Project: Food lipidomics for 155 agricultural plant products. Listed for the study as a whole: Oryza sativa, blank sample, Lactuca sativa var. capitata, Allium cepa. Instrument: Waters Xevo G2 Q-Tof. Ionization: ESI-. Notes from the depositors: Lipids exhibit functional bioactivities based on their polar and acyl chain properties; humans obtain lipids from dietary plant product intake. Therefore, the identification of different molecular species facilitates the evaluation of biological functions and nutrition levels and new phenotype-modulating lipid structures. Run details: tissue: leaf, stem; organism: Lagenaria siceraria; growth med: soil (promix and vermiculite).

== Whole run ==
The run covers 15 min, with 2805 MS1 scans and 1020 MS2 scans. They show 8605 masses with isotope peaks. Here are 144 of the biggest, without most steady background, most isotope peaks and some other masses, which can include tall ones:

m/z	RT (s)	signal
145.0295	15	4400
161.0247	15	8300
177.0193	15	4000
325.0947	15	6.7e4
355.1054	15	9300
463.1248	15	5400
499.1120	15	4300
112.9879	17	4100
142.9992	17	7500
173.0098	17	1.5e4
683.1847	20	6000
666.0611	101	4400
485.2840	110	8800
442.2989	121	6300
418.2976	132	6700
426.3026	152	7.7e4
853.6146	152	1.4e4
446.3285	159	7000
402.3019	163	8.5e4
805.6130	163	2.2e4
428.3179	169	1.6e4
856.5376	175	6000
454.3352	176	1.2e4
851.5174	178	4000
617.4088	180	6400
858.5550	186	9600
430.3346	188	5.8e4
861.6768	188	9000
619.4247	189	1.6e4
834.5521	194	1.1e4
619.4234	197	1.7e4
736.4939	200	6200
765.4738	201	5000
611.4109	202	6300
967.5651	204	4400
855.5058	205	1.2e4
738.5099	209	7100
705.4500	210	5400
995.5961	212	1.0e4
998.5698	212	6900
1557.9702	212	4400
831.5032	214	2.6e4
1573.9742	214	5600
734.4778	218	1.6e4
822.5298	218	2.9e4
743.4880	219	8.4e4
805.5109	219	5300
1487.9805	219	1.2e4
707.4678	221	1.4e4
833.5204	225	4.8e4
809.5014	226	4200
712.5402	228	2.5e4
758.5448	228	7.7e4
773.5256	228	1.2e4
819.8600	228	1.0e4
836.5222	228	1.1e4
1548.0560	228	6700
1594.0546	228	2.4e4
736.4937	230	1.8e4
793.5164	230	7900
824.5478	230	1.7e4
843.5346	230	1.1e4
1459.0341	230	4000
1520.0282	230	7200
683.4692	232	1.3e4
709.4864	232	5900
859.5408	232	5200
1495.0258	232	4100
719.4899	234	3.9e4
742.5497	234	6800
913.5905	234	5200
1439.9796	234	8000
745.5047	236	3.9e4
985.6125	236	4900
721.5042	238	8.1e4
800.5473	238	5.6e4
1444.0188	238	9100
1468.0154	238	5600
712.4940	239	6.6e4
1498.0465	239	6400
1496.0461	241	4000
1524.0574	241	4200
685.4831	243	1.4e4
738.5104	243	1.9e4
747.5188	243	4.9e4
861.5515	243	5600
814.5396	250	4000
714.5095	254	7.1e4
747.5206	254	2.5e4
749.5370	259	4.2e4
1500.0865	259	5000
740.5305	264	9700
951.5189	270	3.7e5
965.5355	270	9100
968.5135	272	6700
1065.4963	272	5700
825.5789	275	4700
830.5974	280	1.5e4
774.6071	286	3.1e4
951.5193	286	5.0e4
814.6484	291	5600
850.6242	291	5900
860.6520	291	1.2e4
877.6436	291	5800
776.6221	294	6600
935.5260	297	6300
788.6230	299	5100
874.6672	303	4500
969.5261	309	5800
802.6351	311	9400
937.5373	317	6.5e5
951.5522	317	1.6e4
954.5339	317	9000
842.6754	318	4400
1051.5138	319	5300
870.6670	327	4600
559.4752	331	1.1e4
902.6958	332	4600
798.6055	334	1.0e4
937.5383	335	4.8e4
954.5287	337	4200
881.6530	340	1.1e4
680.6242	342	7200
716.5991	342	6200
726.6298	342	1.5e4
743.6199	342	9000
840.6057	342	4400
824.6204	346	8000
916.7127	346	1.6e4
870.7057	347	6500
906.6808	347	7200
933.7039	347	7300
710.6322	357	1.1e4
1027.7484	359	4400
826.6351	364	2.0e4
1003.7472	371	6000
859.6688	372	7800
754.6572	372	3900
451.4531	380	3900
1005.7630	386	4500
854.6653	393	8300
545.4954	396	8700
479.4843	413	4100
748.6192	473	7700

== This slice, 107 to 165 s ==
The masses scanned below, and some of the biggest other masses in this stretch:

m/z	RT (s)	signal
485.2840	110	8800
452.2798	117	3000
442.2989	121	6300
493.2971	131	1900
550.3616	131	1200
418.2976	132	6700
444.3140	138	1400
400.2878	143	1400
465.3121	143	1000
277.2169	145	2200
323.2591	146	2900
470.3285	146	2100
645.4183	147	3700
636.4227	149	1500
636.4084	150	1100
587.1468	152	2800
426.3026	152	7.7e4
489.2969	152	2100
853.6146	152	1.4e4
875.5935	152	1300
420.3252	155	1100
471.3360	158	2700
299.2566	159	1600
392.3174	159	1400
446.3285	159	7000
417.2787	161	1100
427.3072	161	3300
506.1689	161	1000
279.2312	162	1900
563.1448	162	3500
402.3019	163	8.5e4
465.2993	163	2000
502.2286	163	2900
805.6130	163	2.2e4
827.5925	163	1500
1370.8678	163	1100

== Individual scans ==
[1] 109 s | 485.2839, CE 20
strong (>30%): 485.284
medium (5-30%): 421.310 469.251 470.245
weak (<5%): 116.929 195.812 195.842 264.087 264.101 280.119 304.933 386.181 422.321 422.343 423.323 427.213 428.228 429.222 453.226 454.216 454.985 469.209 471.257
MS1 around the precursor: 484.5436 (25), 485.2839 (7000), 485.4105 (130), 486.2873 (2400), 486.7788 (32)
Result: Ion formula probably C29H42O4P-. This scan alone may not settle the call.

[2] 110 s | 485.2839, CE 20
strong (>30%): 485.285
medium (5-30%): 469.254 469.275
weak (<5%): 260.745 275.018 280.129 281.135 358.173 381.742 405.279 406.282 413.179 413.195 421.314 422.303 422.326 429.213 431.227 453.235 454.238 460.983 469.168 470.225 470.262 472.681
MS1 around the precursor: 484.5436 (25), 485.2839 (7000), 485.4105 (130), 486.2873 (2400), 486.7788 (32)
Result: Ion formula probably C29H42O4P-. This scan alone may not settle the call.

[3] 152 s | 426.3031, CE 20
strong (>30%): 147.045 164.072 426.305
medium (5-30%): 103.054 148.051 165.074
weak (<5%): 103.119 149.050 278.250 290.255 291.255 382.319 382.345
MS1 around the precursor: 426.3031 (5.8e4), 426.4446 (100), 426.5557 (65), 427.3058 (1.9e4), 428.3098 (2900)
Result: A weak lead: FA 18:2 amide of phenylalanine, C27H41NO3, [M-H]-. Confidence 0.56.
Annotated peaks: 426.305 C27H40NO3- precursor | 278.250 C18H32NO- | 164.072 C9H10NO2- | 147.045 C9H7O2- | 103.054 C8H7-

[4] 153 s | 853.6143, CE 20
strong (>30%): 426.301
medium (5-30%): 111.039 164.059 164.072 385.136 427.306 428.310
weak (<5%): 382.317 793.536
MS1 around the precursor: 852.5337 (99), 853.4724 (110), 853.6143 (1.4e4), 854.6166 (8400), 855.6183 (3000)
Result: Appears at about the same time as scan 3, and together they fit one molecule, C27H41NO3, as [M-H]- there and [2M-H]- here. That would make the ion C54H81N2O6-.
Annotated peaks: 793.536 C52H73O6- (C2H8N2 lost) | 426.301 C27H40NO3- | 385.136 C27H17N2O- | 164.072 C9H10NO2-

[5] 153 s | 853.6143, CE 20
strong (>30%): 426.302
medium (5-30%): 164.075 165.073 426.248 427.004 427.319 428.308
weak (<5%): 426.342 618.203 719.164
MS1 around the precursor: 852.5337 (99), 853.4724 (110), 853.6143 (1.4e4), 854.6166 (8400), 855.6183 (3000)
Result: Appears at about the same time as scan 3, and together they fit one molecule, C27H41NO3, as [M-H]- there and [2M-H]- here. That would make the ion C54H81N2O6-.
Annotated peaks: 426.342 C28H44NO2- | 426.302 C27H40NO3- | 426.248 C29H32NO2-

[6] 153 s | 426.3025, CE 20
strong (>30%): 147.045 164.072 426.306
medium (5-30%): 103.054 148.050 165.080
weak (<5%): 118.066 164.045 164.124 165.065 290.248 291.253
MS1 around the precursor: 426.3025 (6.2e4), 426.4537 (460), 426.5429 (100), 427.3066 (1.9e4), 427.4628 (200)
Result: A weak lead: FA 18:2 amide of phenylalanine, C27H41NO3, [M-H]-. Confidence 0.56.
Annotated peaks: 426.306 C27H40NO3- precursor | 290.248 C19H32NO- | 164.072 C9H10NO2- | 147.045 C9H7O2- | 103.054 C8H7-

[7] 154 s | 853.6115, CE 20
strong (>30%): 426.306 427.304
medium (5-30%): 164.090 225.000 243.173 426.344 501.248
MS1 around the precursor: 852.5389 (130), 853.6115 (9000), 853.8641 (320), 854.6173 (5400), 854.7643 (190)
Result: Appears at about the same time as scan 3, and together they fit one molecule, C27H41NO3, as [M-H]- there and [2M-H]- here. A weak lead: FA 18:2 amide of phenylalanine, C27H41NO3, [2M-H]-. Another ion of the same compound would help confirm this. Confidence 0.52.

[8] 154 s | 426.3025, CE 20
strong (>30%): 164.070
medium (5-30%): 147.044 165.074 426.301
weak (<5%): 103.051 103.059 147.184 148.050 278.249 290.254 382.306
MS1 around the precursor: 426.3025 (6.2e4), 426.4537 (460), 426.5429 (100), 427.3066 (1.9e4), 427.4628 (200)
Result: A weak lead: FA 18:2 amide of phenylalanine, C27H41NO3, [M-H]-. Confidence 0.56.
Annotated peaks: 426.301 C27H40NO3- precursor | 164.070 C9H10NO2- | 147.044 C9H7O2-

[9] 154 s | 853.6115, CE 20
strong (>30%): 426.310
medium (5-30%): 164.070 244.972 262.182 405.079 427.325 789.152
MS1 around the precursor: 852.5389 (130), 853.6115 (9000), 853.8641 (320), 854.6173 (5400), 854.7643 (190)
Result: Elutes with scan 3, and together they fit one molecule, C27H41NO3, as [M-H]- there and [2M-H]- here. A weak lead: FA 18:2 amide of phenylalanine, C27H41NO3, [2M-H]-. Another ion of the same compound would help confirm this. Confidence 0.52.
Annotated peaks: 427.325 C28H43O3- | 262.182 C16H24NO2- | 164.070 C9H10NO2-

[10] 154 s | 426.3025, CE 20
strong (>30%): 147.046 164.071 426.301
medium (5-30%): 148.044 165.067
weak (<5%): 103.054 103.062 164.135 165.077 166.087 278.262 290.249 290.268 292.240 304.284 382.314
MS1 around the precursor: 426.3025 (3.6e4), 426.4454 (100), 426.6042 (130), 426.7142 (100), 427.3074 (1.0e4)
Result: A weak lead: FA 18:2 amide of phenylalanine, C27H41NO3, [M-H]-. Confidence 0.55.
Annotated peaks: 426.301 C27H40NO3- precursor | 164.071 C9H10NO2- | 147.046 C9H7O2-

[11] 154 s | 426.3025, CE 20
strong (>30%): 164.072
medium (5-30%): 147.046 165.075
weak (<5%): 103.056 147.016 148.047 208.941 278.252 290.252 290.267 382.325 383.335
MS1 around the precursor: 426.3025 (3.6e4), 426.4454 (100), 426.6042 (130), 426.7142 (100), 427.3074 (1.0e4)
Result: A weak lead: FA 18:2 amide of phenylalanine, C27H41NO3, [M-H]-. Confidence 0.56.
Annotated peaks: 164.072 C9H10NO2- | 147.046 C9H7O2- | 103.056 C8H7-

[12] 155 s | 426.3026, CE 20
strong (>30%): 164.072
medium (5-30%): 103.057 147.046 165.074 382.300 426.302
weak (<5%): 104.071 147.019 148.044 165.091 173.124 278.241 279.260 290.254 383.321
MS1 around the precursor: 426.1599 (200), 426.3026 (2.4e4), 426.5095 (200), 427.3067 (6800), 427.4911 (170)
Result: A weak lead: FA 18:2 amide of phenylalanine, C27H41NO3, [M-H]-. Confidence 0.55.
Annotated peaks: 426.302 C27H40NO3- precursor | 164.072 C9H10NO2- | 147.046 C9H7O2- | 103.057 C8H7-

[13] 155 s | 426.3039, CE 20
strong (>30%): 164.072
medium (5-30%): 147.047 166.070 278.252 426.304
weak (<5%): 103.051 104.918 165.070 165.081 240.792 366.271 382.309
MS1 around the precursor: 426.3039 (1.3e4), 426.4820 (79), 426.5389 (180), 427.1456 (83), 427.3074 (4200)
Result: A weak lead: FA 18:2 amide of phenylalanine, C27H41NO3, [M-H]-. Confidence 0.55.
Annotated peaks: 426.304 C27H40NO3- precursor | 278.252 C18H32NO- | 164.072 C9H10NO2- | 147.047 C9H7O2-

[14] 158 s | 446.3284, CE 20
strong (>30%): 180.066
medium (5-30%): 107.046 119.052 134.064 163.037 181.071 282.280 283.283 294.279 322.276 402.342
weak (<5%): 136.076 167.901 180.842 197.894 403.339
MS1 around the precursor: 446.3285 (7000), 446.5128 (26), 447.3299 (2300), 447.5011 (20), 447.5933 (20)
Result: [M-H]- of C27H45NO4; probably N-Stearoyl tyrosine, CCCCCCCCCCCCCCCCCC(=O)NC(Cc1ccc(O)cc1)C(=O)O or a near isomer. Confidence 0.78. Likely class: Carboxylic acids and derivatives.
Annotated peaks: 402.342 C26H44NO2- (CO2 lost) | 322.276 C20H36NO2- | 294.279 C19H36NO- | 282.280 C18H36NO- | 180.066 C9H10NO3- | 136.076 C8H10NO- | 119.052 C8H7O-

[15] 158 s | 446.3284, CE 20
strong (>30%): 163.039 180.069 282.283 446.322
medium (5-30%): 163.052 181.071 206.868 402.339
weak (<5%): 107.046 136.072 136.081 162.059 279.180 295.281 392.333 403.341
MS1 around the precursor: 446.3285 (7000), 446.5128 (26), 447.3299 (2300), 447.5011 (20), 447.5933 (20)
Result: Composition C27H44NO4-; not identified further. Confidence 0.99. Likely class: Carboxylic acids and derivatives.
Annotated peaks: 402.339 C26H44NO2- (CO2 lost) | 282.283 C18H36NO- | 180.069 C9H10NO3- | 163.039 C9H7O3-

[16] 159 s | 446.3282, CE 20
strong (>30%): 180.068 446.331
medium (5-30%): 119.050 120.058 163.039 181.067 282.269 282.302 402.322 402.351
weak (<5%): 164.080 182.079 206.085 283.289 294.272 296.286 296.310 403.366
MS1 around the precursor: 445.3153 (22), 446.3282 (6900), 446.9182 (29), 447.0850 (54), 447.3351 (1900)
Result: [M-H]- of C27H45NO4; probably N-Stearoyl tyrosine, CCCCCCCCCCCCCCCCCC(=O)NC(Cc1ccc(O)cc1)C(=O)O or a near isomer. Confidence 0.75. Likely class: Carboxylic acids and derivatives. This scan alone may not settle the call.
Annotated peaks: 446.331 C27H44NO4- precursor | 181.067 C13H9O- | 180.068 C9H10NO3- | 163.039 C9H7O3- | 119.050 C8H7O-

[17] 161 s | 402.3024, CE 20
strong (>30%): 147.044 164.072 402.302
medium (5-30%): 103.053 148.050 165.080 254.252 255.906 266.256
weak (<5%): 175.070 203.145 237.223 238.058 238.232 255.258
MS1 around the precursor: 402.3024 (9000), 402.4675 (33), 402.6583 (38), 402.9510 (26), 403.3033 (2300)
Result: [M-H]- of C25H41NO3: Phe-C16:0, CCCCCCCCCCCCCCCC(=O)NC(Cc1ccccc1)C(=O)O, or an isomer much like it. Confidence 0.90. Likely class: Carboxylic acids and derivatives.
Annotated peaks: 402.302 C25H40NO3- precursor | 164.072 C9H10NO2- | 147.044 C9H7O2-

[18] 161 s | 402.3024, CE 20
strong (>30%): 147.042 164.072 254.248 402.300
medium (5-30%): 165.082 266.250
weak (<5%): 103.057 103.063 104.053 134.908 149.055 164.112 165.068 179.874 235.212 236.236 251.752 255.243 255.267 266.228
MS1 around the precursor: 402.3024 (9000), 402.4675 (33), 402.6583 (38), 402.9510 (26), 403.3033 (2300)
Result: [M-H]- of C25H41NO3: Phe-C16:0, CCCCCCCCCCCCCCCC(=O)NC(Cc1ccccc1)C(=O)O, or an isomer much like it. Confidence 0.92. Likely class: Carboxylic acids and derivatives.
Annotated peaks: 402.300 C25H40NO3- precursor | 266.250 C17H32NO- | 254.248 C16H32NO- | 164.072 C9H10NO2- | 103.057 C8H7-

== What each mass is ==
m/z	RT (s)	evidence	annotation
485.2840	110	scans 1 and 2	tentatively C29H42O4P-
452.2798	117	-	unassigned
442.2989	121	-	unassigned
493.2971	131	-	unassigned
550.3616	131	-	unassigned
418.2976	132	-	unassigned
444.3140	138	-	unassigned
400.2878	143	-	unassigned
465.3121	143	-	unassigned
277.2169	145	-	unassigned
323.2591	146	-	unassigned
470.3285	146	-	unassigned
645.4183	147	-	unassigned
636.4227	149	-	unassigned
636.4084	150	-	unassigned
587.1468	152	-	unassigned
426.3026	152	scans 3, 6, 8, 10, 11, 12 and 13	tentatively FA 18:2 amide of phenylalanine, C27H41NO3 [M-H]-
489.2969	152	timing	probably [M+NO3]- of the molecule that gives 426.3026 (tentatively FA 18:2 amide of phenylalanine)
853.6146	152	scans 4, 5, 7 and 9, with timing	probably [2M-H]- of the molecule that gives 426.3026 (tentatively FA 18:2 amide of phenylalanine)
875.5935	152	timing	probably [2M+Na-2H]- of the molecule that gives 426.3026 (tentatively FA 18:2 amide of phenylalanine)
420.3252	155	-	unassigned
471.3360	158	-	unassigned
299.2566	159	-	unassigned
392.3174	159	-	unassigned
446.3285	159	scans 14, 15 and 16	likely N-Stearoyl tyrosine or an isomer, C27H45NO4 [M-H]-
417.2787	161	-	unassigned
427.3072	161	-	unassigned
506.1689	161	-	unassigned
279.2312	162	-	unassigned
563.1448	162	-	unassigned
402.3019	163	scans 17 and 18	Phe-C16:0 or an isomer, C25H41NO3 [M-H]-
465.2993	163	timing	probably [M+NO3]- of the molecule that gives 402.3019 (Phe-C16:0 or an isomer)
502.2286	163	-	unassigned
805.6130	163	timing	probably [2M-H]- of the molecule that gives 402.3019 (Phe-C16:0 or an isomer)
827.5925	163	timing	probably [2M+Na-2H]- of the molecule that gives 402.3019 (Phe-C16:0 or an isomer)
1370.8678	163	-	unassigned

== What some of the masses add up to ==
- At 152 s, 4 masses probably come from one molecule, tentatively FA 18:2 amide of phenylalanine (C27H41NO3): 426.3026 [M-H]-, 489.2969 [M+NO3]-, 853.6146 [2M-H]- and 875.5935 [2M+Na-2H]-.
- At 163 s, 4 masses probably come from one molecule, Phe-C16:0 or an isomer (C25H41NO3): 402.3019 [M-H]-, 465.2993 [M+NO3]-, 805.6130 [2M-H]- and 827.5925 [2M+Na-2H]-.